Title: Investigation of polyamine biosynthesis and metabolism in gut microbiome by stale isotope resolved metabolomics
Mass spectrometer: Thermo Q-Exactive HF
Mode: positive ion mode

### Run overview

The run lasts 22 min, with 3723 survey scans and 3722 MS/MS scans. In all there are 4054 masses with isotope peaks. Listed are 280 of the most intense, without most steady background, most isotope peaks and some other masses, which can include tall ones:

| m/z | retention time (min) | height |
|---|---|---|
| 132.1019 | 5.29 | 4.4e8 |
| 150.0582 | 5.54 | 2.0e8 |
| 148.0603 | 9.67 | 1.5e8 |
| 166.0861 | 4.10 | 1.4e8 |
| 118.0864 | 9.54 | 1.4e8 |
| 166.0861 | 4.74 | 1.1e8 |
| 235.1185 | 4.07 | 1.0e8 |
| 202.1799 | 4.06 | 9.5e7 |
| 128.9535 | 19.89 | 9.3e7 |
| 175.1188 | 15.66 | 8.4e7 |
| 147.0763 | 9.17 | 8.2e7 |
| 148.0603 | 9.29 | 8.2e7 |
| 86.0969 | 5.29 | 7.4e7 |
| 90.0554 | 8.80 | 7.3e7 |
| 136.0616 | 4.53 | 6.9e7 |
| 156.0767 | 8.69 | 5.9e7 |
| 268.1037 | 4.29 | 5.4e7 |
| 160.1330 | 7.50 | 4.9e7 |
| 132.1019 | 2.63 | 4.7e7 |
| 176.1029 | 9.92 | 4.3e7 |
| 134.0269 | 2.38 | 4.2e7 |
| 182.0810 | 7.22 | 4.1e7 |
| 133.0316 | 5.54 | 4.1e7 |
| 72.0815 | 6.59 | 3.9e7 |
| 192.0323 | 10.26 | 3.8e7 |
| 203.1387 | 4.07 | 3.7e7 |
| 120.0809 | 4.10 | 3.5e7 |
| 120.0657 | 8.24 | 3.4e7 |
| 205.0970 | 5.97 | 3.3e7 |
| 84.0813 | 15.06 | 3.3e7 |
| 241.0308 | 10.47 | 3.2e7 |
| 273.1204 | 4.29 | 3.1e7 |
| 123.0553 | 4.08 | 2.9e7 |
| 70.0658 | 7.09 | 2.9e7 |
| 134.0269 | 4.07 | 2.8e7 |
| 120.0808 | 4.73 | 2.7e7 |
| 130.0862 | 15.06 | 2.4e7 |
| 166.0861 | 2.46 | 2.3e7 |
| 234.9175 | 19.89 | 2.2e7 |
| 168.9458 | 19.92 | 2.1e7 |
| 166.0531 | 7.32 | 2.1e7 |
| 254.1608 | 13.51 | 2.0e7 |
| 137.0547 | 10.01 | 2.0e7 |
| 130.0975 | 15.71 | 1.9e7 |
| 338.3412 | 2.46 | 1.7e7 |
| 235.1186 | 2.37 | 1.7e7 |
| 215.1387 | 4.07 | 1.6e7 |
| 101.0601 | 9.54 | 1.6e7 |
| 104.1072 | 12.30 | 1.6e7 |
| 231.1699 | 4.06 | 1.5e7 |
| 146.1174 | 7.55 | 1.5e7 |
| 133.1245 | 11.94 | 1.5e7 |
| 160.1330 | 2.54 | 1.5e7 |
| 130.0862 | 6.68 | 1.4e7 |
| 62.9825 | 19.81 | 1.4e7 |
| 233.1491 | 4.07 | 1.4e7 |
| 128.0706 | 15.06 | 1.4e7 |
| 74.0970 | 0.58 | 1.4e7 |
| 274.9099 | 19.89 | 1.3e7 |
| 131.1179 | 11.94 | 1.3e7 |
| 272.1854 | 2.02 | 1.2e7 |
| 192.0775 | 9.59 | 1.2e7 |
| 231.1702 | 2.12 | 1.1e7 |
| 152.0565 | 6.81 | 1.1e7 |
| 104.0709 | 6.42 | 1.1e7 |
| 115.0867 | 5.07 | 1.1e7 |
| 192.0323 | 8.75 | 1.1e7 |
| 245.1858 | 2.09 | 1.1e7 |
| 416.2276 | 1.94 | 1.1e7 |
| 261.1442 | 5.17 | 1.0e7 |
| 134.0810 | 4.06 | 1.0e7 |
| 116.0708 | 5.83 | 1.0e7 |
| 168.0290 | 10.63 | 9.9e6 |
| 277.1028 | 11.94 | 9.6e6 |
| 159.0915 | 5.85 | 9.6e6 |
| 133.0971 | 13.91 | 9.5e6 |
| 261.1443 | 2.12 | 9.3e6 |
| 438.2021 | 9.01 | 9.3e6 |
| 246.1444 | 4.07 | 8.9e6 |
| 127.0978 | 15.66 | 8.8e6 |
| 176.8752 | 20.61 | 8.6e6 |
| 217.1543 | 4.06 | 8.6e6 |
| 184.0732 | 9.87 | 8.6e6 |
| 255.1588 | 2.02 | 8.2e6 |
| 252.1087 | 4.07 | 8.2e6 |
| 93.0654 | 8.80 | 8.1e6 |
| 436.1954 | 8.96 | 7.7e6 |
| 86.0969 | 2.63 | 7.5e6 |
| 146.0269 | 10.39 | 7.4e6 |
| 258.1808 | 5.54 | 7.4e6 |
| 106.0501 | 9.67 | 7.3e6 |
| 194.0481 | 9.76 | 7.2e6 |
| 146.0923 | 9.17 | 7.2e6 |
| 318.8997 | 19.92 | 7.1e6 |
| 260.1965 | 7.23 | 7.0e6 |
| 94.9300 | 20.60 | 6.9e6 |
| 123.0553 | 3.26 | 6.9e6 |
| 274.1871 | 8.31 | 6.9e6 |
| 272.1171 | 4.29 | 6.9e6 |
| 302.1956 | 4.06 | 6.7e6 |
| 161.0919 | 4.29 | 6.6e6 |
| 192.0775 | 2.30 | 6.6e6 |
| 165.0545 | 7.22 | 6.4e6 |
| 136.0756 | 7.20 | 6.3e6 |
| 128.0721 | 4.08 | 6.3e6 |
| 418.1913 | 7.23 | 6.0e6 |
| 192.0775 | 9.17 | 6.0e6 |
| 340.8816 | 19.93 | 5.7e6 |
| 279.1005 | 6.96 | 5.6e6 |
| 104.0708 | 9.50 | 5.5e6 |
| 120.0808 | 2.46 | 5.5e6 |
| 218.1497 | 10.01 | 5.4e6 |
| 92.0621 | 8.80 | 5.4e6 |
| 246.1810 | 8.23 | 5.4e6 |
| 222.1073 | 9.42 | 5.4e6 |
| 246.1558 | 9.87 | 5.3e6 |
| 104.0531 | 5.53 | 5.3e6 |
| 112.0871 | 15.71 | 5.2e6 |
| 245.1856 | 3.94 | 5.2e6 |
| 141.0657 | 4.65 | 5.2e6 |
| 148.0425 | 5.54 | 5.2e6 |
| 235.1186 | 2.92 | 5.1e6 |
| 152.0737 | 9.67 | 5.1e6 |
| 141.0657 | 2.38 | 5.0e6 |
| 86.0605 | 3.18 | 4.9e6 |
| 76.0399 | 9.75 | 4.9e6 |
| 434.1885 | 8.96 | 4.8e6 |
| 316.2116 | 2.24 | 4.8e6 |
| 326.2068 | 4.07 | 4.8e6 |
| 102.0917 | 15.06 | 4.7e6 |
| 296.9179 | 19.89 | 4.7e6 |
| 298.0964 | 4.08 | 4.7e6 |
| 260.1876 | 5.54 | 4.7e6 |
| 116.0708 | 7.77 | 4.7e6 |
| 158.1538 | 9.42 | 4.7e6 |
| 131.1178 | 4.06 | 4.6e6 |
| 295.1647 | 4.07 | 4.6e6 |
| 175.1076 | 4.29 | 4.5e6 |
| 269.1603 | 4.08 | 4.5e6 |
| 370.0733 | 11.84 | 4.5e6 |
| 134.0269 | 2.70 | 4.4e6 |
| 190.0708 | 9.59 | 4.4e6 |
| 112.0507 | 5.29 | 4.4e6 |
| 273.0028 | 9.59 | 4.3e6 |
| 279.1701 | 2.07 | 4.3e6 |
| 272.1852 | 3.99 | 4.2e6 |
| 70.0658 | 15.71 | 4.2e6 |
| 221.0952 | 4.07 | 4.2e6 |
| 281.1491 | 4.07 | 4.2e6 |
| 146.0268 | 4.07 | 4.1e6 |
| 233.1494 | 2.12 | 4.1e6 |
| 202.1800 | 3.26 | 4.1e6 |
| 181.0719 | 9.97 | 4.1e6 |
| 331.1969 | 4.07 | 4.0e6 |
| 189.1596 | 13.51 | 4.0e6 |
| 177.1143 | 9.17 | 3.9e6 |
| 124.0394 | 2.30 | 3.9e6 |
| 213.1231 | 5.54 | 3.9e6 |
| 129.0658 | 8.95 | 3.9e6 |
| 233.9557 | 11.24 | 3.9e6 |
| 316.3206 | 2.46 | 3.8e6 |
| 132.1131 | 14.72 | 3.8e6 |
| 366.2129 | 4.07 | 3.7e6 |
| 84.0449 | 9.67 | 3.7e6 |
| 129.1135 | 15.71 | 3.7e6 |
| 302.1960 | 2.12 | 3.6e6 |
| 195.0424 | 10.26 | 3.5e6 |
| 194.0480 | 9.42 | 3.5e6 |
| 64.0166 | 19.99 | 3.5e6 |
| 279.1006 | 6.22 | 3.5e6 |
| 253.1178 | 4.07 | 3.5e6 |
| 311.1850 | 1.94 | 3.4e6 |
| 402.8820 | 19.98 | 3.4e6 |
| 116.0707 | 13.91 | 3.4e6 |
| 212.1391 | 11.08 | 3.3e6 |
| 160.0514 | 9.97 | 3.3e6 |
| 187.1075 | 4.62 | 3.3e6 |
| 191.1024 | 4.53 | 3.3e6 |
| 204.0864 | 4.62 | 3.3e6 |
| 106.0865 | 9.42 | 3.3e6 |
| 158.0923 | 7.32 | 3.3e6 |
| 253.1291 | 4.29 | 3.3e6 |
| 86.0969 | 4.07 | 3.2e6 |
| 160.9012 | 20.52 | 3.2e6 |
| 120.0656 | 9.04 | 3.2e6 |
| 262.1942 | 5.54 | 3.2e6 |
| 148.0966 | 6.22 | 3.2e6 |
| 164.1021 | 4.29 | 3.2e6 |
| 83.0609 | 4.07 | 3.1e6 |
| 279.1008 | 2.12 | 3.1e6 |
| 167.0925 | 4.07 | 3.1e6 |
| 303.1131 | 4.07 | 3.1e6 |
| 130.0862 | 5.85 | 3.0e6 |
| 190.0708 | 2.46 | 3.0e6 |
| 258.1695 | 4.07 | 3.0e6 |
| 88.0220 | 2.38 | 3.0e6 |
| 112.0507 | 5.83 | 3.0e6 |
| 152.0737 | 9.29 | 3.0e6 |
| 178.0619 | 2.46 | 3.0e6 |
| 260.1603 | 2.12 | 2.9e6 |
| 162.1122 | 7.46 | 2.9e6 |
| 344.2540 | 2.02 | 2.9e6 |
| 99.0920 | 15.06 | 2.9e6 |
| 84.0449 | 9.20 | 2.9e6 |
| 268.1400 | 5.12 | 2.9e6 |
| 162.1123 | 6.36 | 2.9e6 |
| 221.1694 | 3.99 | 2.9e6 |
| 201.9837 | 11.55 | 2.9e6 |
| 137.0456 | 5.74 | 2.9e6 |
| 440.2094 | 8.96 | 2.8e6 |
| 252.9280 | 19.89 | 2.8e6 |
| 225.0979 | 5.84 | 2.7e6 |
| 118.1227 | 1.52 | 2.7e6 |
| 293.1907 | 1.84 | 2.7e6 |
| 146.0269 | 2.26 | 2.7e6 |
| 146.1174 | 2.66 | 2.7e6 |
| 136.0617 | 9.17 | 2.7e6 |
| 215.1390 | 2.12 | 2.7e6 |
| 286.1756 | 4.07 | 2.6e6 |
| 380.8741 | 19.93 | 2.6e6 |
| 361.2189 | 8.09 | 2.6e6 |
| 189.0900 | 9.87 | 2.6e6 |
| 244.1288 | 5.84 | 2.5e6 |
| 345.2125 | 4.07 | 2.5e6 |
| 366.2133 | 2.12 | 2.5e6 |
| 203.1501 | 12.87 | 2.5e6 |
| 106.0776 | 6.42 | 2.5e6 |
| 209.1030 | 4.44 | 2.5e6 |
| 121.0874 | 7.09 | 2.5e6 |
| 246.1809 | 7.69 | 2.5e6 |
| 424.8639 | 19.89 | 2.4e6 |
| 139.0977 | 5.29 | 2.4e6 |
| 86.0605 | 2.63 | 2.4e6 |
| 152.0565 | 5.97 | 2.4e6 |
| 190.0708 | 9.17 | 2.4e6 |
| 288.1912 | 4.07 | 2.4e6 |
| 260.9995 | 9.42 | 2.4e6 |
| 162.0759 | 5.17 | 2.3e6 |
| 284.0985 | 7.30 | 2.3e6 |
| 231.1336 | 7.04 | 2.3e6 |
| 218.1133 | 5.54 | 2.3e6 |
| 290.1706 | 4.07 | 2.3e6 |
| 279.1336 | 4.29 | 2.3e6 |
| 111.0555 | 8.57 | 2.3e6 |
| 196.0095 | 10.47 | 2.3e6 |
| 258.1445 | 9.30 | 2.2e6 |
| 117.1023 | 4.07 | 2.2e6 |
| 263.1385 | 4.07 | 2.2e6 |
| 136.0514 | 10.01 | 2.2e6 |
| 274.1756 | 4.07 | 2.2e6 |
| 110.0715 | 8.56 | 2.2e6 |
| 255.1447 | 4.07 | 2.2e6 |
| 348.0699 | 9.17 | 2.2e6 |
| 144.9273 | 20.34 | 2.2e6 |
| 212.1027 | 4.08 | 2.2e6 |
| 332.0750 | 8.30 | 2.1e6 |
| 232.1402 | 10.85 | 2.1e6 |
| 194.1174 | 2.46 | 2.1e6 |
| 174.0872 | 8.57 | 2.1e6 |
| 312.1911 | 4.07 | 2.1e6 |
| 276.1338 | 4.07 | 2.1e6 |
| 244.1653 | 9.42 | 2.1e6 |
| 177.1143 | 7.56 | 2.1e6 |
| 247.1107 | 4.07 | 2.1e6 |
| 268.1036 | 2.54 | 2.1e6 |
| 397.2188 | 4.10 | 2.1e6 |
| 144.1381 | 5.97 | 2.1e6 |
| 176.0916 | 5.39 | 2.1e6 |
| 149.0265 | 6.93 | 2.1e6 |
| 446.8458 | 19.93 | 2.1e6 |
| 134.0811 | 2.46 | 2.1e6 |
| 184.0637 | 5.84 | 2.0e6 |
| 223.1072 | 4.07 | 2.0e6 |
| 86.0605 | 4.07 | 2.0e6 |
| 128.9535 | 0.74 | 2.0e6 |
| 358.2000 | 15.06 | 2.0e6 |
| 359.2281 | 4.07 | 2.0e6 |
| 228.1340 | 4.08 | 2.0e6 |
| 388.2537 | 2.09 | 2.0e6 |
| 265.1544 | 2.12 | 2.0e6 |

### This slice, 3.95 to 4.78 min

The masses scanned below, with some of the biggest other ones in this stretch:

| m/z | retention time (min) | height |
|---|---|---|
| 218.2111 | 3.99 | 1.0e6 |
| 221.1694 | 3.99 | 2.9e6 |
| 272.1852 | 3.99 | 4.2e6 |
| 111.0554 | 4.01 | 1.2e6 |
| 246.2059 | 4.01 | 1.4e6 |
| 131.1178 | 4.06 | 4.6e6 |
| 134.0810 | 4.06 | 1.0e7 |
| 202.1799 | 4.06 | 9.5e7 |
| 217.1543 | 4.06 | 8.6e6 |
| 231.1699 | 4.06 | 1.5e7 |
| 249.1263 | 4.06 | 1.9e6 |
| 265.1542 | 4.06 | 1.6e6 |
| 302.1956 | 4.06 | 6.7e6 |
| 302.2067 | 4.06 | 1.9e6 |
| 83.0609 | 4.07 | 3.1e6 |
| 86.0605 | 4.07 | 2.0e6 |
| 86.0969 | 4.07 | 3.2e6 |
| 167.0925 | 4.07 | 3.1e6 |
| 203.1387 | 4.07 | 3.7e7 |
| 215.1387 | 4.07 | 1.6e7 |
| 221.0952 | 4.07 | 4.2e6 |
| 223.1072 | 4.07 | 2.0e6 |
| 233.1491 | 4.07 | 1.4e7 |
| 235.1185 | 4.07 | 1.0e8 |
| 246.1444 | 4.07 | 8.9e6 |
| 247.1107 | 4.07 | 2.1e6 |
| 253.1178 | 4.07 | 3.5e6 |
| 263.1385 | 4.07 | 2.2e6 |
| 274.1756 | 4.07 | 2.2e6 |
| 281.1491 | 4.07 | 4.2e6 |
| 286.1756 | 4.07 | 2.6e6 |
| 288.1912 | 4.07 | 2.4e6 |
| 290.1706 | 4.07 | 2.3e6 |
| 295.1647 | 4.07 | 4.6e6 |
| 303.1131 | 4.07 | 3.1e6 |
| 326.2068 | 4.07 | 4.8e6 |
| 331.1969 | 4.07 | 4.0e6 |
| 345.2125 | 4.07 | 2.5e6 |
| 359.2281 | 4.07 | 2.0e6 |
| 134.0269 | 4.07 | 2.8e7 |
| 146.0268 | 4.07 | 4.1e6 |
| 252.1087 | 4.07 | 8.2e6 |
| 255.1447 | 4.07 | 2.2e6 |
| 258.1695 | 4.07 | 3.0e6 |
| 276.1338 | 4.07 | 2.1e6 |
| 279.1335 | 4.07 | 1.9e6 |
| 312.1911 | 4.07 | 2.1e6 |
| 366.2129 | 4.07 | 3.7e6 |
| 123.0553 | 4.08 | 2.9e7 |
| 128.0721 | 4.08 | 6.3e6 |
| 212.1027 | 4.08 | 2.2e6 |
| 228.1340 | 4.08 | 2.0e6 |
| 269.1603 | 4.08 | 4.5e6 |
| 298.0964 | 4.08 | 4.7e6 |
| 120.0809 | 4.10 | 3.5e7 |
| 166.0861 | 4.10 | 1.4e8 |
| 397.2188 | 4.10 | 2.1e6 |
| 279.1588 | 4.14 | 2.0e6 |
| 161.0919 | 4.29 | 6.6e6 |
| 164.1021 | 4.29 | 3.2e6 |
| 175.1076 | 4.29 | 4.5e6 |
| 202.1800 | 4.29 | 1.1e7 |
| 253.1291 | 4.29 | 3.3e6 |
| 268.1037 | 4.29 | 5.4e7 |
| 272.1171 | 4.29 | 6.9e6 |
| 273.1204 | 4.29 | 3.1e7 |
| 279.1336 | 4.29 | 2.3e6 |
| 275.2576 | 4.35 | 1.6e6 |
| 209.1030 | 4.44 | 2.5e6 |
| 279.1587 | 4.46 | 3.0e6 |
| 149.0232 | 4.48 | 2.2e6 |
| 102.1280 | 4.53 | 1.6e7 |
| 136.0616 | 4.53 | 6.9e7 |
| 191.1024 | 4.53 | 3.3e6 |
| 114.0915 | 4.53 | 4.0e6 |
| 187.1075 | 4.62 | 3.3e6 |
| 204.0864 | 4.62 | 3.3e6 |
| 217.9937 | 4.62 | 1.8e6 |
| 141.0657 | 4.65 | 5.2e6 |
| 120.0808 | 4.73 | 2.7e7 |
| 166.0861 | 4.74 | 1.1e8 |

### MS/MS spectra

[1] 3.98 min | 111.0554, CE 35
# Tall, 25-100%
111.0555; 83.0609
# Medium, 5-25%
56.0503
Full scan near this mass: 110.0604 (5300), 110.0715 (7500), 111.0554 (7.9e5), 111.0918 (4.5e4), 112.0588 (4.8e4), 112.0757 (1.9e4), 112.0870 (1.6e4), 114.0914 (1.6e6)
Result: Likely formula C5H6N2O ([M+H]+, ion C5H7N2O+). Estimated probability 0.82.
Fragment ions: 111.0555: precursor | 83.0609: C4H7N2+ (CO lost) | 56.0503: C3H6N+ (C2HNO lost)

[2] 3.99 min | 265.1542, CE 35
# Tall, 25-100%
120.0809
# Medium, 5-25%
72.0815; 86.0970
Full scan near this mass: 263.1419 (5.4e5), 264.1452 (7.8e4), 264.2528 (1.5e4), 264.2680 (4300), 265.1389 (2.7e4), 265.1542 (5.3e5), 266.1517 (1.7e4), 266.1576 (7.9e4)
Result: Likely formula C14H20N2O3 ([M+H]+, ion C14H21N2O3+). Estimated probability 0.98. Class: Carboxylic acids and derivatives.
Fragment ions: 120.0809: C8H10N+ (C6H11NO3 lost) | 86.0970: C5H12N+ (C9H9NO3 lost) | 72.0815: C4H10N+ (C10H11NO3 lost)
Chance of each structure for C14H20N2O3 [M+H]+: 10% Valylphenylalanine, CC(C)C(N)C(=O)NC(Cc1ccccc1)C(=O)O | 90% not listed

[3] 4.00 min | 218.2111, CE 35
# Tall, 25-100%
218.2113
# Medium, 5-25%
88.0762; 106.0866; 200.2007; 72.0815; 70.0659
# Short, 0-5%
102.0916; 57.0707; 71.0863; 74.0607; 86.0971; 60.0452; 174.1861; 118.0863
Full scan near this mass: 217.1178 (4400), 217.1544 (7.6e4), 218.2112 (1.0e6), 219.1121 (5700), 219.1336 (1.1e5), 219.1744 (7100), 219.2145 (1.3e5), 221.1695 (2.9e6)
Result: Tentatively 2-[2-hydroxyethyl(octyl)amino]ethanol, CCCCCCCCN(CCO)CCO (C12H27NO2, [M+H]+). Estimated probability 0.57. Class: Organonitrogen compounds.
Fragment ions: 218.2113: precursor | 200.2007: C12H26NO+ (H2O lost) | 174.1861: C10H24NO+ (C2H4O lost) | 118.0863: C5H12NO2+ (C7H16 lost) | 106.0866: C4H12NO2+ (C8H16 lost) | 102.0916: C5H12NO+ (C7H16O lost) | 88.0762: C4H10NO+ (C8H18O lost) | 86.0971: C5H12N+ (C7H16O2 lost) | 74.0607: C3H8NO+ (C9H20O lost) | 72.0815: C4H10N+ (C8H18O2 lost) | 71.0863: C5H11+ (C7H17NO2 lost) | 70.0659: C4H8N+ | 60.0452: C2H6NO+ (C10H22O lost) | 57.0707: C4H9+ (C8H19NO2 lost)
Chance of each structure: 57% 2-[2-hydroxyethyl(octyl)amino]ethanol, CCCCCCCCN(CCO)CCO as [M+H]+ | 7% Dodecanoic acid, CCCCCCCCCCCC(=O)O as [M+NH4]+ | 36% not listed

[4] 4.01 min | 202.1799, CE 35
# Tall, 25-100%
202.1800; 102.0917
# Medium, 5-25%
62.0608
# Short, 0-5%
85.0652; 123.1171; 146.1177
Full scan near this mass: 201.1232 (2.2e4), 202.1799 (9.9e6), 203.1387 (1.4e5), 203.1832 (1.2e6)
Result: [M+H]+ of C11H23NO2, probably 4-Hydroxy-1-(2-hydroxyethyl)-2,2,6,6-tetramethylpiperidine, CC1(C)CC(O)CC(C)(C)N1CCO. Estimated probability 0.78. Class: Piperidines.
Fragment ions: 202.1800: precursor | 146.1177: C7H16NO2+ (C4H8 lost) | 123.1171: C9H15+ | 102.0917: C5H12NO+ (C6H12O lost) | 85.0652: C5H9O+ (C6H15NO lost) | 62.0608: C2H8NO+ (C9H16O lost)
Chance of each structure for C11H23NO2 [M+H]+: 78% 4-Hydroxy-1-(2-hydroxyethyl)-2,2,6,6-tetramethylpiperidine, CC1(C)CC(O)CC(C)(C)N1CCO | 4% 1-(2-hydroxyethyl)-2,2,5,6-tetramethylpiperidin-4-ol, CC1C(O)CC(C)(C)N(CCO)C1C | 4% 1-(2-hydroxyethyl)-2,2,5,5-tetramethylpiperidin-4-ol, CC1(C)CN(CCO)C(C)(C)CC1O | 14% not listed

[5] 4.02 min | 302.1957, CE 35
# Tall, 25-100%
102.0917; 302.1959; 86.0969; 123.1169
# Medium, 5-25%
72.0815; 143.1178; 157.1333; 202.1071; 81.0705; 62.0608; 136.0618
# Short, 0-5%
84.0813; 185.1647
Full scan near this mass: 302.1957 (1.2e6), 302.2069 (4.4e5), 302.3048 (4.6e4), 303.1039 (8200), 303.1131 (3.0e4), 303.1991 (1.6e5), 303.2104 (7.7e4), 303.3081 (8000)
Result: Ion formula probably C15H28NO5+. Estimated probability 0.74.
Fragment ions: 302.1959: precursor | 202.1071: C9H16NO4+ (C6H12O lost) | 136.0618: C4H10NO4+ (C11H18O lost) | 123.1169: C9H15+ (C6H13NO5 lost) | 102.0917: C5H12NO+ | 86.0969: C5H12N+ | 84.0813: C5H10N+ | 81.0705: C6H9+ | 72.0815: C4H10N+ | 62.0608: C2H8NO+
Chance of each structure for C15H27NO5 [M+H]+: 9% CC1(C)CC(OC(=O)CCC(=O)O)CC(C)(C)N1CCO | 5% CCON1C(C)(C)CC(OC(=O)CCC(=O)O)CC1(C)C | 86% not listed

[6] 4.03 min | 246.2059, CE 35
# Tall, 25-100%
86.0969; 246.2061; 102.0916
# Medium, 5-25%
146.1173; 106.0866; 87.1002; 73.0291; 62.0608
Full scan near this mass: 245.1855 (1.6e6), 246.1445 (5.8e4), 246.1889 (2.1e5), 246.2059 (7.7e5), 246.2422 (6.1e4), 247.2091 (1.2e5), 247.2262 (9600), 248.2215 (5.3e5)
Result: Ion formula probably C13H28NO3+. Estimated probability 0.81.
Fragment ions: 246.2061: precursor | 146.1173: C7H16NO2+ (C6H12O lost) | 106.0866: C4H12NO2+ (C9H16O lost) | 102.0916: C5H12NO+ (C8H16O2 lost) | 86.0969: C5H12N+ (C8H16O3 lost) | 73.0291: C3H5O2+ (C10H23NO lost) | 62.0608: C2H8NO+ (C11H20O2 lost)
Chance of each structure for C13H27NO3 [M+H]+: 7% CC1(C)CC(O)CC(C)(C)N1CCOCCO (in silico) | 4% CC(C)(O)CON1C(C)(C)CC(O)CC1(C)C | 89% not listed

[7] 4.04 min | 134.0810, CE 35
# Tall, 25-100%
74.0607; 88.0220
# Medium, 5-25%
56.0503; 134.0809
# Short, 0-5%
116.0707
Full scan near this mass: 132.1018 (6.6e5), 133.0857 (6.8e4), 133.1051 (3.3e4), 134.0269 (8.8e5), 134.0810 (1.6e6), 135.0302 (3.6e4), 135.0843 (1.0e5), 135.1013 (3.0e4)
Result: Likely formula C5H11NO3 ([M+H]+, ion C5H12NO3+). Estimated probability 0.93. Class: Carboxylic acids and derivatives.
Fragment ions: 134.0809: precursor | 116.0707: C5H10NO2+ (H2O lost) | 74.0607: C3H8NO+ (C2H4O2 lost) | 56.0503: C3H6N+ (C2H6O3 lost)
Chance of each structure for C5H11NO3 [M+H]+: 17% methyl (2S,3S)-2-amino-3-hydroxybutanoate, COC(=O)C(N)C(C)O | 4% N-(1,1-dihydroxypropan-2-yl)acetamide, CC(=O)NC(C)C(O)O | 79% not listed

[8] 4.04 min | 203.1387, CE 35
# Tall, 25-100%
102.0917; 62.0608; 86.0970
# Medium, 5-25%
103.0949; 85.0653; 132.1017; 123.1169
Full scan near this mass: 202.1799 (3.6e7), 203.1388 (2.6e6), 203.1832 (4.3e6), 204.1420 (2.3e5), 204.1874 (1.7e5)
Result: Ion formula C9H19N2O3+; adduct and structure open. Estimated probability 0.97.
Fragment ions: 132.1017: C6H14NO2+ (C3H5NO lost) | 102.0917: C5H12NO+ (C4H7NO2 lost) | 86.0970: C5H12N+ (C4H7NO3 lost) | 85.0653: C5H9O+ (C4H10N2O2 lost) | 62.0608: C2H8NO+ (C7H11NO2 lost)

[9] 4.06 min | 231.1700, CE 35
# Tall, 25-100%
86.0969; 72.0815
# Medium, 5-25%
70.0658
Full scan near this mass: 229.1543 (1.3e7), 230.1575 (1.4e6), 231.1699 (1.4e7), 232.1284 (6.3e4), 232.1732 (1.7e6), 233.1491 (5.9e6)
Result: [M+H]+ of C11H22N2O3; a weak lead is ValylIsoleucine, CCC(C)C(NC(=O)C(N)C(C)C)C(=O)O or something close to it. Estimated probability 0.55. Class: Carboxylic acids and derivatives.
Fragment ions: 86.0969: C5H12N+ (C6H11NO3 lost) | 72.0815: C4H10N+ (C7H13NO3 lost) | 70.0658: C4H8N+ (C7H15NO3 lost)

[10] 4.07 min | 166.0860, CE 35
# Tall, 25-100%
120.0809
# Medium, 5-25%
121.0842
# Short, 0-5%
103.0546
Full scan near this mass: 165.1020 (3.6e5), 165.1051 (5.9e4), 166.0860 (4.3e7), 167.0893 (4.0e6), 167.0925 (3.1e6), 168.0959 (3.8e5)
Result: Neutral formula C9H11NO2 ([M+H]+); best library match Phenylalanine, SMILES NC(Cc1ccccc1)C(=O)O. Class: Organic acids and derivatives / Carboxylic acids and derivatives.
Fragment ions: 120.0809: C8H10N+ (CH2O2 lost) | 103.0546: C8H7+ (CH5NO2 lost)

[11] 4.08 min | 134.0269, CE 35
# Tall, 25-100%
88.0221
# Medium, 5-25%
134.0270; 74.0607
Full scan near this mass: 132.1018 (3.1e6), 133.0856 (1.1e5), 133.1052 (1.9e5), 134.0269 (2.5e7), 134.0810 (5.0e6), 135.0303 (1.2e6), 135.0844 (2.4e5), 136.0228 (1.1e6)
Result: [M+H]+ of C4H7NO2S, probably Thiazolidine-4-carboxylic acid, O=C(O)C1CSCN1. Estimated probability 0.72. Class: Carboxylic acids and derivatives.
Fragment ions: 134.0270: precursor | 88.0221: C3H6NS+ (CH2O2 lost) | 74.0607: C3H8NO+ (COS lost)
Chance of each structure for C4H7NO2S [M+H]+: 72% Thiazolidine-4-carboxylic acid, O=C(O)C1CSCN1 | 6% 3,4-dihydro-2H-1,3-thiazole-1-carboxylic acid, O=C(O)S1=CCNC1 | 3% 1,3-thiazolidin-4-yl formate, O=COC1CSCN1 | 19% not listed

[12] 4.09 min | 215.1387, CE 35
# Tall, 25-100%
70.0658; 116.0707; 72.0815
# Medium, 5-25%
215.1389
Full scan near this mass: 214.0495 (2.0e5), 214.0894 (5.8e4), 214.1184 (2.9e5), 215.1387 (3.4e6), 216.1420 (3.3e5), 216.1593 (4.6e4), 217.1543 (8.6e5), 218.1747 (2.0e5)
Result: Level 2: H-Pro-Val-OH | C10H18N2O3 | [M+H]+ | CC(C)C(NC(=O)C1CCCN1)C(=O)O. Class: Organic acids and derivatives > Carboxylic acids and derivatives.
Fragment ions: 215.1389: precursor | 116.0707: C5H10NO2+ (C5H9NO lost) | 72.0815: C4H10N+ valine immonium | 70.0658: C4H8N+ pyrrolinium (proline/pyrrolidine immonium)

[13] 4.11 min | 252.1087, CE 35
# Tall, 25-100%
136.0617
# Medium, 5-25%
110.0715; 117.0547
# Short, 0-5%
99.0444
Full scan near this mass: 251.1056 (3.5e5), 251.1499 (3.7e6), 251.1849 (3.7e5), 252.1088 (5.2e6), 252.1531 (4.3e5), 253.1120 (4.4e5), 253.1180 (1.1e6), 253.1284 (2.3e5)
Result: Putatively Deoxyadenosine (C10H13N5O3, [M+H]+): Nc1ncnc2c1ncn2C1CC(O)C(CO)O1. Belongs to Nucleosides, nucleotides, and analogues / Purine nucleosides.
Fragment ions: 136.0617: C5H6N5+ protonated adenine | 117.0547: C5H9O3+ (C5H5N5 lost) | 99.0444: C5H7O2+ (C5H7N5O lost)

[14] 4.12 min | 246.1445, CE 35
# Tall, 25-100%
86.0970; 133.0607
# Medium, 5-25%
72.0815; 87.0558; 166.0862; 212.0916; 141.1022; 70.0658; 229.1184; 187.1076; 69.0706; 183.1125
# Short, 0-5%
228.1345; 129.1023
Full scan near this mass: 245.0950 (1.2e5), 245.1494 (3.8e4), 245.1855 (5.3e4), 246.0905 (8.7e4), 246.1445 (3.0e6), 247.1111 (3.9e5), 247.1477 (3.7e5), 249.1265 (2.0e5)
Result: Appears at about the same time as scan 4, and together they fit one molecule, C11H23NO2, as [M+H]+ there and [M+2Na-H]+ here. From this scan alone: Likely formula C10H19N3O4 ([M+H]+, ion C10H20N3O4+). Estimated probability 0.98. Class: Carboxylic acids and derivatives.
Fragment ions: 229.1184: C10H17N2O4+ (NH3 lost) | 228.1345: C10H18N3O3+ (H2O lost) | 187.1076: C8H15N2O3+ (C2H5NO lost) | 183.1125: C9H15N2O2+ (CH5NO2 lost) | 166.0862: C9H12NO2+ | 141.1022: C7H13N2O+ (C3H7NO3 lost) | 133.0607: C4H9N2O3+ (C6H11NO lost) | 129.1023: C6H13N2O+ (C4H7NO3 lost) | 87.0558: C3H7N2O+ (C7H13NO3 lost) | 86.0970: C5H12N+ (C5H8N2O4 lost) | 72.0815: C4H10N+ (C6H10N2O4 lost) | 70.0658: C4H8N+ (C6H12N2O4 lost) | 69.0706: C5H9+ (C5H11N3O4 lost)

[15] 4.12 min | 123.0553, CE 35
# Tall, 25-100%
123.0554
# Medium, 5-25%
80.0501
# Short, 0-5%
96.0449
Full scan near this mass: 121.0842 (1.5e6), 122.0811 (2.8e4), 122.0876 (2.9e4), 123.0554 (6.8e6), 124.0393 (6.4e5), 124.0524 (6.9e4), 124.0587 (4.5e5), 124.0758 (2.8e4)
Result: [M+H]+ of C6H6N2O, probably Nicotinamide, NC(=O)c1cccnc1. Estimated probability 0.89. Class: Pyridines and derivatives.
Fragment ions: 123.0554: precursor | 96.0449: C5H6NO+ (HCN lost) | 80.0501: C5H6N+ (HNCO lost)
Chance of each structure for C6H6N2O [M+H]+: 89% Nicotinamide, NC(=O)c1cccnc1 | 8% Isonicotinamide, NC(=O)c1ccncc1 | 3% not listed

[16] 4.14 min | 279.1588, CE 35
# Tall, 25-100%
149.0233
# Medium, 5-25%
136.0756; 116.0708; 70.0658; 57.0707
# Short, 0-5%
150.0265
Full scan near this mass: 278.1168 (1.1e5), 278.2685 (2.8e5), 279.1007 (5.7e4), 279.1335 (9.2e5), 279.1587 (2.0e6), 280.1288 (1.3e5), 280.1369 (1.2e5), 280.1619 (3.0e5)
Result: [M+H]+ of C16H22O4; probably Dibutyl phthalate, CCCCOC(=O)c1ccccc1C(=O)OCCCC or a near isomer. Estimated probability 0.73. Class: Benzene and substituted derivatives.
Fragment ions: 149.0233: C8H5O3+ (C8H18O lost) | 57.0707: C4H9+

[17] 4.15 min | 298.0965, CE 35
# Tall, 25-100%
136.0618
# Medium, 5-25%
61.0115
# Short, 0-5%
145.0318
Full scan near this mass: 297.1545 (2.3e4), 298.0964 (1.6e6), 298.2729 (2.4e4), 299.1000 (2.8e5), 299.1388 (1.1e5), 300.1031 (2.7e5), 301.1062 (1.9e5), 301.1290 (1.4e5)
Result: 5'-methylthioadenosine, C11H15N5O3S, [M+H]+, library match (level 2). SMILES CSCC1OC(n2cnc3c(N)ncnc32)C(O)C1O. Class: 5-deoxyribonucleosides.
Fragment ions: 145.0318: C6H9O2S+ (C5H7N5O lost) | 136.0618: C5H6N5+ protonated adenine | 61.0115: C2H5S+

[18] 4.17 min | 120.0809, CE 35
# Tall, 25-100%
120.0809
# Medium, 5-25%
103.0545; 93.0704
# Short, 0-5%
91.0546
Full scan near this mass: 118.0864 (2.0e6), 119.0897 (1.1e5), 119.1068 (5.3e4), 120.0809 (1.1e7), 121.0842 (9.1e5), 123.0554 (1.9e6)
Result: Appears at about the same time as scan 10, whose fragments include this mass, so it may be a piece formed before the scan. Going by this scan only: Ion formula C8H10N+; adduct and structure open. May be an in-source fragment. Estimated probability 1.00.
Fragment ions: 120.0809: precursor | 103.0545: C8H7+ (NH3 lost) | 93.0704: C7H9+ (HCN lost) | 91.0546: C7H7+ (CH3N lost)

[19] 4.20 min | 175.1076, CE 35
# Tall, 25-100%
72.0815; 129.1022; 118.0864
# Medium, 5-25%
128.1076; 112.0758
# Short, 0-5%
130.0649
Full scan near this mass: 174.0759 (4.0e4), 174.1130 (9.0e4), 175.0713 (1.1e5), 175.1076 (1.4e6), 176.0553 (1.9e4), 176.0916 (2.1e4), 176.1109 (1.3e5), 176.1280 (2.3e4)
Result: [M+H]+, C7H14N2O3, CC(C)C(N=C(O)CN)C(=O)O, Gly-Val [level 2] Could also be CC(CC(N)=O)NC(C)C(=O)O. Class: Carboxylic acids and derivatives.
Fragment ions: 129.1022: C6H13N2O+ (CH2O2 lost) | 118.0864: C5H12NO2+ (C2H3NO lost) | 72.0815: C4H10N+ (C3H5NO3 lost)

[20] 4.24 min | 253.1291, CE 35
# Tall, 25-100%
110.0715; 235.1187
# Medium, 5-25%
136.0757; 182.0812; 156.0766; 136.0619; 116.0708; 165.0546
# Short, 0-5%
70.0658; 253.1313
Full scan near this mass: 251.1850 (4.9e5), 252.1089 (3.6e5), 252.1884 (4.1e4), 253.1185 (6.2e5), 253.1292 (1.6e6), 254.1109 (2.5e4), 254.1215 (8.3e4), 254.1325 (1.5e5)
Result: [M+H]+ of C11H16N4O3; a weak lead is Histidylproline, NC(Cc1c[nH]cn1)C(=O)N1CCCC1C(=O)O or something close to it. Estimated probability 0.53. Class: Carboxylic acids and derivatives.
Fragment ions: 253.1313: precursor | 182.0812: C9H12NO3+ (C2H5N3 lost) | 165.0546: C9H9O3+ (C2H8N4 lost) | 156.0766: C6H10N3O2+ (C5H7NO lost) | 136.0757: C8H10NO+ (C3H7N3O2 lost) | 116.0708: C5H10NO2+ (C6H7N3O lost) | 110.0715: C5H8N3+ (C6H9NO3 lost) | 70.0658: C4H8N+ (C7H9N3O3 lost)

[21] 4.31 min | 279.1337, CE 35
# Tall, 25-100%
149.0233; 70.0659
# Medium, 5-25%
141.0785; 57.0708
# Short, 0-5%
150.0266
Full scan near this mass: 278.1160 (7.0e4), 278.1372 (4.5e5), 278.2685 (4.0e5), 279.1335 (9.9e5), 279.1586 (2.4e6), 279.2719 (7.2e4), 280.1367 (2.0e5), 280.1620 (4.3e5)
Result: Ion formula probably C14H19N2O4+. Estimated probability 0.61. The spectrum may be mixed.
Fragment ions: 149.0233: C8H5O3+ (C6H14N2O lost) | 70.0659: C4H8N+ | 57.0708: C4H9+

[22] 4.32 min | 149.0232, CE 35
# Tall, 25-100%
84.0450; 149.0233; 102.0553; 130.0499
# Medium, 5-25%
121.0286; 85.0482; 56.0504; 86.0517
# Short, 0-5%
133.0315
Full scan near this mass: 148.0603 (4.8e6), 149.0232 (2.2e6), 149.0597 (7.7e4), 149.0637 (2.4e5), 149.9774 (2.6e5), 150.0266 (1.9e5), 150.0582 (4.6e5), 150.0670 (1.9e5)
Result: Ion formula probably C8H5O3+. Much of the strong signal is not assigned to this ion.

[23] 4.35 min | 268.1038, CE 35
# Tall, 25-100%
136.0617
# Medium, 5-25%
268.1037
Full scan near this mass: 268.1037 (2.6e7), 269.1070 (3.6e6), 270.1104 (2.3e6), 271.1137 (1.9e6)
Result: [M+H]+ of C10H13N5O4, probably Adenosine, Nc1ncnc2c1ncn2C1OC(CO)C(O)C1O. Estimated probability 0.78.
Fragment ions: 268.1037: precursor | 136.0617: C5H6N5+ protonated adenine
Chance of each structure for C10H13N5O4 [M+H]+: 78% Adenosine, Nc1ncnc2c1ncn2C1OC(CO)C(O)C1O | 22% not listed

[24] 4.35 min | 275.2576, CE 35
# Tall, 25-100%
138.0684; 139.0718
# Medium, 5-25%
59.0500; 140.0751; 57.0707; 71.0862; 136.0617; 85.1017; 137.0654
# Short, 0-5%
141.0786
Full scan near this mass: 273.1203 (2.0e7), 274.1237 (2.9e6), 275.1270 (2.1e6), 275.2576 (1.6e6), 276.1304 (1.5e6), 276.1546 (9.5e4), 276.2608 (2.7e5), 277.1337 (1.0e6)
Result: Likely formula C16H34O3 ([M+H]+, ion C16H35O3+). The spectrum may be mixed.

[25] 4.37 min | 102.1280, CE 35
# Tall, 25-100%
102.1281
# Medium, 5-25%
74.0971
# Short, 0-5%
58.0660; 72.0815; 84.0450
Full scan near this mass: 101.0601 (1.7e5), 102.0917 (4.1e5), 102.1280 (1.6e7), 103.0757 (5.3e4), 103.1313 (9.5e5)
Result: [M+H]+ of C6H15N, probably Triethylamine, CCN(CC)CC. Estimated probability 0.77. Class: Organonitrogen compounds.
Fragment ions: 102.1281: precursor | 74.0971: C4H12N+ (C2H4 lost) | 72.0815: C4H10N+ (C2H6 lost) | 58.0660: C3H8N+ (C3H8 lost)
Chance of each structure for C6H15N [M+H]+: 77% Triethylamine, CCN(CC)CC | 23% not listed

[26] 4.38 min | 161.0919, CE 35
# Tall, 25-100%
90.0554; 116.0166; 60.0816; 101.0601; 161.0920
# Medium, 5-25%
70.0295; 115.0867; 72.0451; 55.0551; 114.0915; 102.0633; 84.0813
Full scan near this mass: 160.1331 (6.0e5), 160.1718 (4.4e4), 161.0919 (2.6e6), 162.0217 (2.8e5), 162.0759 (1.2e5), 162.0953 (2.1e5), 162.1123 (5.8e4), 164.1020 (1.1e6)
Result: Likely formula C6H12N2O3 ([M+H]+, ion C6H13N2O3+). Estimated probability 0.93. Class: Carboxylic acids and derivatives.
Fragment ions: 161.0920: precursor | 115.0867: C5H11N2O+ (CH2O2 lost) | 101.0601: C5H9O2+ (CH4N2O lost) | 90.0554: C3H8NO2+ (C3H5NO lost) | 84.0813: C5H10N+ (CH3NO3 lost) | 72.0451: C3H6NO+ (C3H7NO2 lost) | 70.0295: C3H4NO+ (C3H9NO2 lost) | 60.0816: C3H10N+ (C3H3NO3 lost) | 55.0551: C4H7+ (C2H6N2O3 lost)
Chance of each structure for C6H12N2O3 [M+H]+: 47% alanyl-L-alanine, CC(N)C(=O)NC(C)C(=O)O | 4% beta-Ala-Ala, CC(NC(=O)CCN)C(=O)O | 49% not listed

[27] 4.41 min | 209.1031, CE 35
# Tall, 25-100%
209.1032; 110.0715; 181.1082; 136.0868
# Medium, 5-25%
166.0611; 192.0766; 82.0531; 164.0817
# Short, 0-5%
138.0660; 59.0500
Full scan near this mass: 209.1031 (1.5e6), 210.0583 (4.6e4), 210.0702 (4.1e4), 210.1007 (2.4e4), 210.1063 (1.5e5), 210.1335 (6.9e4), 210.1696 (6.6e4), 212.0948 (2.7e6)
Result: Likely formula C9H12N4O2 ([M+H]+, ion C9H13N4O2+). Estimated probability 0.86. Class: Carboxylic acids and derivatives.
Fragment ions: 209.1032: precursor | 192.0766: C9H10N3O2+ (NH3 lost) | 181.1082: C8H13N4O+ (CO lost) | 166.0611: C7H8N3O2+ (C2H5N lost) | 164.0817: C8H10N3O+ (CH3NO lost) | 138.0660: C6H8N3O+ (C3H5NO lost) | 136.0868: C7H10N3+ (C2H3NO2 lost) | 110.0715: C5H8N3+ (C4H5NO2 lost) | 59.0500: C3H7O+ (C6H6N4O lost)
Chance of each structure: 10% 3-(1H-imidazol-5-ylmethyl)-6-methylpiperazine-2,5-dione, CC1NC(=O)C(Cc2cnc[nH]2)NC1=O as [M+H]+ (in silico) | 6% Alanylhistidine, CC(N)C(=O)NC(Cc1cnc[nH]1)C(=O)O as [M+H-H2O]+ | 3% 3-(1H-imidazol-5-ylmethyl)-1-methylpiperazine-2,5-dione, CN1CC(=O)NC(Cc2cnc[nH]2)C1=O as [M+H]+ | 81% not listed

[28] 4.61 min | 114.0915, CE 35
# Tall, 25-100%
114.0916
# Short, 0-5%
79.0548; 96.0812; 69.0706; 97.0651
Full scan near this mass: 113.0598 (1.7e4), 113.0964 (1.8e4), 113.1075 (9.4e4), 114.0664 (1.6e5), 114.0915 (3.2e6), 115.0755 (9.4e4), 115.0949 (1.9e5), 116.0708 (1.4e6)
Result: [M+H]+ of C6H11NO, probably Caprolactam, OC1=NCCCCC1. Estimated probability 0.72.
Fragment ions: 114.0916: precursor | 97.0651: C6H9O+ (NH3 lost) | 96.0812: C6H10N+ (H2O lost) | 79.0548: C6H7+ (H2O + NH3 lost) | 69.0706: C5H9+ (CH3NO lost)
Chance of each structure for C6H11NO [M+H]+: 72% Caprolactam, OC1=NCCCCC1 | 28% not listed

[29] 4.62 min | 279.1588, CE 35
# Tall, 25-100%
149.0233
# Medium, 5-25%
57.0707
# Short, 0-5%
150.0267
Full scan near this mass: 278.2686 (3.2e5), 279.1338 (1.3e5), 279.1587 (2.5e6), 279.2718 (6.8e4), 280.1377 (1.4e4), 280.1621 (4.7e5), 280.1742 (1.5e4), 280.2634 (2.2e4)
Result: [M+H]+ of C16H22O4; a weak lead is Dibutyl phthalate, CCCCOC(=O)c1ccccc1C(=O)OCCCC or something close to it. Estimated probability 0.55. Class: Benzene and substituted derivatives.
Fragment ions: 149.0233: C8H5O3+ (C8H18O lost) | 57.0707: C4H9+

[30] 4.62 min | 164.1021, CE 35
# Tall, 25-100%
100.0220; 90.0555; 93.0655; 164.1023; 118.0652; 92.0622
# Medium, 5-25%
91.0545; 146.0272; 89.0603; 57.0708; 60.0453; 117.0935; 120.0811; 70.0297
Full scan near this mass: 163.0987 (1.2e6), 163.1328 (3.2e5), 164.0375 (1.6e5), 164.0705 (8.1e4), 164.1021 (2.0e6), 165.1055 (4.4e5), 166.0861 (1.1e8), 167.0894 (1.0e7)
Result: Fragments with one fitting formula: 90.0555 C3H8NO2+, 89.0603 C4H9O2+. Possible markers: 89.0603 (polyethylene glycol unit).

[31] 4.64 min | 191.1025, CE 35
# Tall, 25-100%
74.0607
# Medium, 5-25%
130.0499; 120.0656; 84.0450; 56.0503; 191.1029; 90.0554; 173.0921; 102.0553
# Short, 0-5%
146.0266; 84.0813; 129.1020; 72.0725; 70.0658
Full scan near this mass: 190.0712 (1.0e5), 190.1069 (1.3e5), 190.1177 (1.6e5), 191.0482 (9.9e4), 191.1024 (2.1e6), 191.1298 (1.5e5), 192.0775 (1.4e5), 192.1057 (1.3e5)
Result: Likely formula C7H14N2O4 ([M+H]+, ion C7H15N2O4+). Estimated probability 0.99. Class: Carboxylic acids and derivatives.
Fragment ions: 191.1029: precursor | 173.0921: C7H13N2O3+ (H2O lost) | 130.0499: C5H8NO3+ (C2H7NO lost) | 129.1020: C6H13N2O+ (CH2O3 lost) | 120.0656: C4H10NO3+ (C3H5NO lost) | 102.0553: C4H8NO2+ (C3H7NO2 lost) | 90.0554: C3H8NO2+ (C4H7NO2 lost) | 84.0813: C5H10N+ (C2H5NO4 lost) | 84.0450: C4H6NO+ (C3H9NO3 lost) | 74.0607: C3H8NO+ (C4H7NO3 lost) | 70.0658: C4H8N+ (C3H7NO4 lost) | 56.0503: C3H6N+ (C4H9NO4 lost)
Chance of each structure for C7H14N2O4 [M+H]+: 11% alanyl-threonine, CC(N)C(=O)NC(C(=O)O)C(C)O | 8% H-thr-ala-oh, CC(NC(=O)C(N)C(C)O)C(=O)O | 81% not listed

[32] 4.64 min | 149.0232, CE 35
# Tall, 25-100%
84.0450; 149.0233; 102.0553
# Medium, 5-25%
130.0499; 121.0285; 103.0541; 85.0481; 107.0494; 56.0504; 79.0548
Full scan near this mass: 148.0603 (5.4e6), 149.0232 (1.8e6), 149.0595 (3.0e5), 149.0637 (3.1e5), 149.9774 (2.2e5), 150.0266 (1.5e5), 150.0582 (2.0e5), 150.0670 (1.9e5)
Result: Ion formula probably C8H5O3+. May be an in-source fragment. Much of the strong signal is not assigned to this ion.

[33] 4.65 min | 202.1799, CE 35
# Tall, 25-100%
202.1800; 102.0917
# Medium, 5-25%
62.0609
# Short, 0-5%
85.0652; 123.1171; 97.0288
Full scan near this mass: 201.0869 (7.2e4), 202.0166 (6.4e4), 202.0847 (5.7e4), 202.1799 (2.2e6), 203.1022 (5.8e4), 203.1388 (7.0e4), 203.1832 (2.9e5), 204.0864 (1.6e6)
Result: [M+H]+ of C11H23NO2, probably 4-Hydroxy-1-(2-hydroxyethyl)-2,2,6,6-tetramethylpiperidine, CC1(C)CC(O)CC(C)(C)N1CCO. Estimated probability 0.78. Class: Piperidines.
Fragment ions: 202.1800: precursor | 123.1171: C9H15+ | 102.0917: C5H12NO+ (C6H12O lost) | 85.0652: C5H9O+ (C6H15NO lost) | 62.0609: C2H8NO+ (C9H16O lost)
Chance of each structure for C11H23NO2 [M+H]+: 78% 4-Hydroxy-1-(2-hydroxyethyl)-2,2,6,6-tetramethylpiperidine, CC1(C)CC(O)CC(C)(C)N1CCO | 4% 1-(2-hydroxyethyl)-2,2,5,6-tetramethylpiperidin-4-ol, CC1C(O)CC(C)(C)N(CCO)C1C | 4% 1-(2-hydroxyethyl)-2,2,5,5-tetramethylpiperidin-4-ol, CC1(C)CN(CCO)C(C)(C)CC1O | 14% not listed

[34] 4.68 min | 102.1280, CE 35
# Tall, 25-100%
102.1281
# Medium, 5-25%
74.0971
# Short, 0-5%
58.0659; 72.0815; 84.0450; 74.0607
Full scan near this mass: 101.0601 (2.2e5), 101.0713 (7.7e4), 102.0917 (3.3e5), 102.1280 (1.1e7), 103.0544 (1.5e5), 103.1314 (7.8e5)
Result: [M+H]+ of C6H15N, probably Triethylamine, CCN(CC)CC. Estimated probability 0.77. Class: Organonitrogen compounds.
Fragment ions: 102.1281: precursor | 74.0971: C4H12N+ (C2H4 lost) | 72.0815: C4H10N+ (C2H6 lost) | 58.0659: C3H8N+ (C3H8 lost)
Chance of each structure for C6H15N [M+H]+: 77% Triethylamine, CCN(CC)CC | 23% not listed

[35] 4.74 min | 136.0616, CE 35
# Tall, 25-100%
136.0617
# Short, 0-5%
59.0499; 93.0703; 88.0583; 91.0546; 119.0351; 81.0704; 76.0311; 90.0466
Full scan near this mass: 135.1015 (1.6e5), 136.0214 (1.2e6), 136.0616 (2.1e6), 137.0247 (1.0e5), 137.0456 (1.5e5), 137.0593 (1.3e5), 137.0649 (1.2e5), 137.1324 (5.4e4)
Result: Ion formula C5H6N5+; adduct and structure open. A better scan would help confirm this.

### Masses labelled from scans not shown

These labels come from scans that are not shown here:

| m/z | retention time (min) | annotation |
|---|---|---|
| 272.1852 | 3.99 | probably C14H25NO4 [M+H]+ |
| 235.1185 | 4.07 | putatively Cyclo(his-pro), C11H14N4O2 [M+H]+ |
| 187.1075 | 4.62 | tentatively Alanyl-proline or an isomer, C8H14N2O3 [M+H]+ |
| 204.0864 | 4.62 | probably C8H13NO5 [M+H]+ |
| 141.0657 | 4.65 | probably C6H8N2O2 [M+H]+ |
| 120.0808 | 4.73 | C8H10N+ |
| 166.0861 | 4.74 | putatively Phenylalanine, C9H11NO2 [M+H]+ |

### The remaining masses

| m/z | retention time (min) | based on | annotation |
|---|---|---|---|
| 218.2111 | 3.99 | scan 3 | tentatively 2-[2-hydroxyethyl(octyl)amino]ethanol, C12H27NO2 [M+H]+, usually a lab contaminant |
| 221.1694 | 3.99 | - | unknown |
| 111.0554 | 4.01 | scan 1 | probably C5H6N2O [M+H]+ |
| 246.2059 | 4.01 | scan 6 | tentatively C13H28NO3+ |
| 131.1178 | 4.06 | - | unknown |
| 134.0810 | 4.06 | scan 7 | probably C5H11NO3 [M+H]+ |
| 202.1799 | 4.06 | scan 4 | likely 4-Hydroxy-1-(2-hydroxyethyl)-2,2,6,6-tetramethylpiperidine, C11H23NO2 [M+H]+, usually a lab contaminant |
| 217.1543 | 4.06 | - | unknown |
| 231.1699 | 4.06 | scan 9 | tentatively ValylIsoleucine or an isomer, C11H22N2O3 [M+H]+ |
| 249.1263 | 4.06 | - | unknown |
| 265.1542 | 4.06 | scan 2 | probably C14H20N2O3 [M+H]+ |
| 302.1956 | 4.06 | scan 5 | tentatively C15H28NO5+ |
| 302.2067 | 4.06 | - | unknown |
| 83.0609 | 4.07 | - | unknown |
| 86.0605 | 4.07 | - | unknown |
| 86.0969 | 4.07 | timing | probably an in-source fragment of the molecule that gives 231.1699 (tentatively ValylIsoleucine or an isomer) |
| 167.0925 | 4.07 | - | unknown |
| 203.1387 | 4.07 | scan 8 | C9H19N2O3+ |
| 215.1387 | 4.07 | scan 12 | putatively H-Pro-Val-OH, C10H18N2O3 [M+H]+ |
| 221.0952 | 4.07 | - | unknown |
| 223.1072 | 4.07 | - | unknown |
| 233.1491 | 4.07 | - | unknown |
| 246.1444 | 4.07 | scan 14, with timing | probably C10H19N3O4 [M+H]+, though it may just be [M+2Na-H]+ of the molecule that gives 202.1799 (C11H23NO2), usually a lab contaminant |
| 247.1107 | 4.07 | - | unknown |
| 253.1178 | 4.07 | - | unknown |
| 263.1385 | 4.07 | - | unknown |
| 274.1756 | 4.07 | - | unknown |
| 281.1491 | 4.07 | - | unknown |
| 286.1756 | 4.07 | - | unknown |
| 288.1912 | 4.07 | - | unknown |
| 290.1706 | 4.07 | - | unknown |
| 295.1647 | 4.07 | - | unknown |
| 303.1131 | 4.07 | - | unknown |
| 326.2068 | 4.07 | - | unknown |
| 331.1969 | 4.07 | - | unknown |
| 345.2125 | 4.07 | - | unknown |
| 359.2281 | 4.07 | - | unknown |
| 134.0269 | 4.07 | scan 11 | likely Thiazolidine-4-carboxylic acid, C4H7NO2S [M+H]+ |
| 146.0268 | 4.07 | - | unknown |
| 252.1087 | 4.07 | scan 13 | putatively Deoxyadenosine, C10H13N5O3 [M+H]+ |
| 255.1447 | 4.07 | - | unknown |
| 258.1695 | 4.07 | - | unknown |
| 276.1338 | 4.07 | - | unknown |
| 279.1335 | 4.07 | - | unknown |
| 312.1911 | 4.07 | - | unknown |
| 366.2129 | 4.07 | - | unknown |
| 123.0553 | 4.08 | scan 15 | likely Nicotinamide, C6H6N2O [M+H]+ |
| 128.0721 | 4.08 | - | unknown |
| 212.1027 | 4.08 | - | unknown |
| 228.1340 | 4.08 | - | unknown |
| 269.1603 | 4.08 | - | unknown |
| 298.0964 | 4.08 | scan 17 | putatively 5'-methylthioadenosine, C11H15N5O3S [M+H]+ |
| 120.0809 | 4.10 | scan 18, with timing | C8H10N+, probably an in-source fragment of the molecule that gives 166.0861 (putatively Phenylalanine) |
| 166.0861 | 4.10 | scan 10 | putatively Phenylalanine, C9H11NO2 [M+H]+ |
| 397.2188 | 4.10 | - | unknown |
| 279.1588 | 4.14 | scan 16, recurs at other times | likely Dibutyl phthalate or an isomer, C16H22O4 [M+H]+, usually a lab contaminant (perhaps background, or a peak's tail) |
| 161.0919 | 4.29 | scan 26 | probably C6H12N2O3 [M+H]+ |
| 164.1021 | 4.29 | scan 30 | unknown |
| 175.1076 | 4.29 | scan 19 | putatively Gly-Val or an isomer, C7H14N2O3 [M+H]+ |
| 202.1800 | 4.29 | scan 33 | likely 4-Hydroxy-1-(2-hydroxyethyl)-2,2,6,6-tetramethylpiperidine, C11H23NO2 [M+H]+, usually a lab contaminant |
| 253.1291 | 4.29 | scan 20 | tentatively Histidylproline or an isomer, C11H16N4O3 [M+H]+ |
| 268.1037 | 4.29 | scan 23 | likely Adenosine, C10H13N5O4 [M+H]+ |
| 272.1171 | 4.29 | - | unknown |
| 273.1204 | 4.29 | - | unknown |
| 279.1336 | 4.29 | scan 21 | tentatively C14H19N2O4+ (the spectrum may be mixed) |
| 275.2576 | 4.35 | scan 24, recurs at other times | probably C16H34O3 [M+H]+ (the spectrum may be mixed) (perhaps background, or a peak's tail) |
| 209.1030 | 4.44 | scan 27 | probably C9H12N4O2 [M+H]+ |
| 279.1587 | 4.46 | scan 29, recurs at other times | tentatively Dibutyl phthalate or an isomer, C16H22O4 [M+H]+, usually a lab contaminant (perhaps background, or a peak's tail) |
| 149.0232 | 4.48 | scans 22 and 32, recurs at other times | tentatively C8H5O3+ (the spectrum may be mixed) (perhaps background, or a peak's tail) |
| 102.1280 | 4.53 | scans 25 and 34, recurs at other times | likely Triethylamine, C6H15N [M+H]+, usually a lab contaminant (perhaps background, or a peak's tail) |
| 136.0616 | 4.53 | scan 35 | probably C5H6N5+ |
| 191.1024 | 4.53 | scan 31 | probably C7H14N2O4 [M+H]+ |
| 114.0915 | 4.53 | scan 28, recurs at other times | likely Caprolactam, C6H11NO [M+H]+, usually a lab contaminant (perhaps background, or a peak's tail) |
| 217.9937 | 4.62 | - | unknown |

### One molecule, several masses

- At 4.06 min, 2 masses probably come from one molecule, tentatively ValylIsoleucine or an isomer (C11H22N2O3): 231.1699 [M+H]+ and 86.0969 fragment.
- At 4.10 min, 2 masses probably come from one molecule, putatively Phenylalanine (C9H11NO2): 166.0861 [M+H]+ and 120.0809 fragment.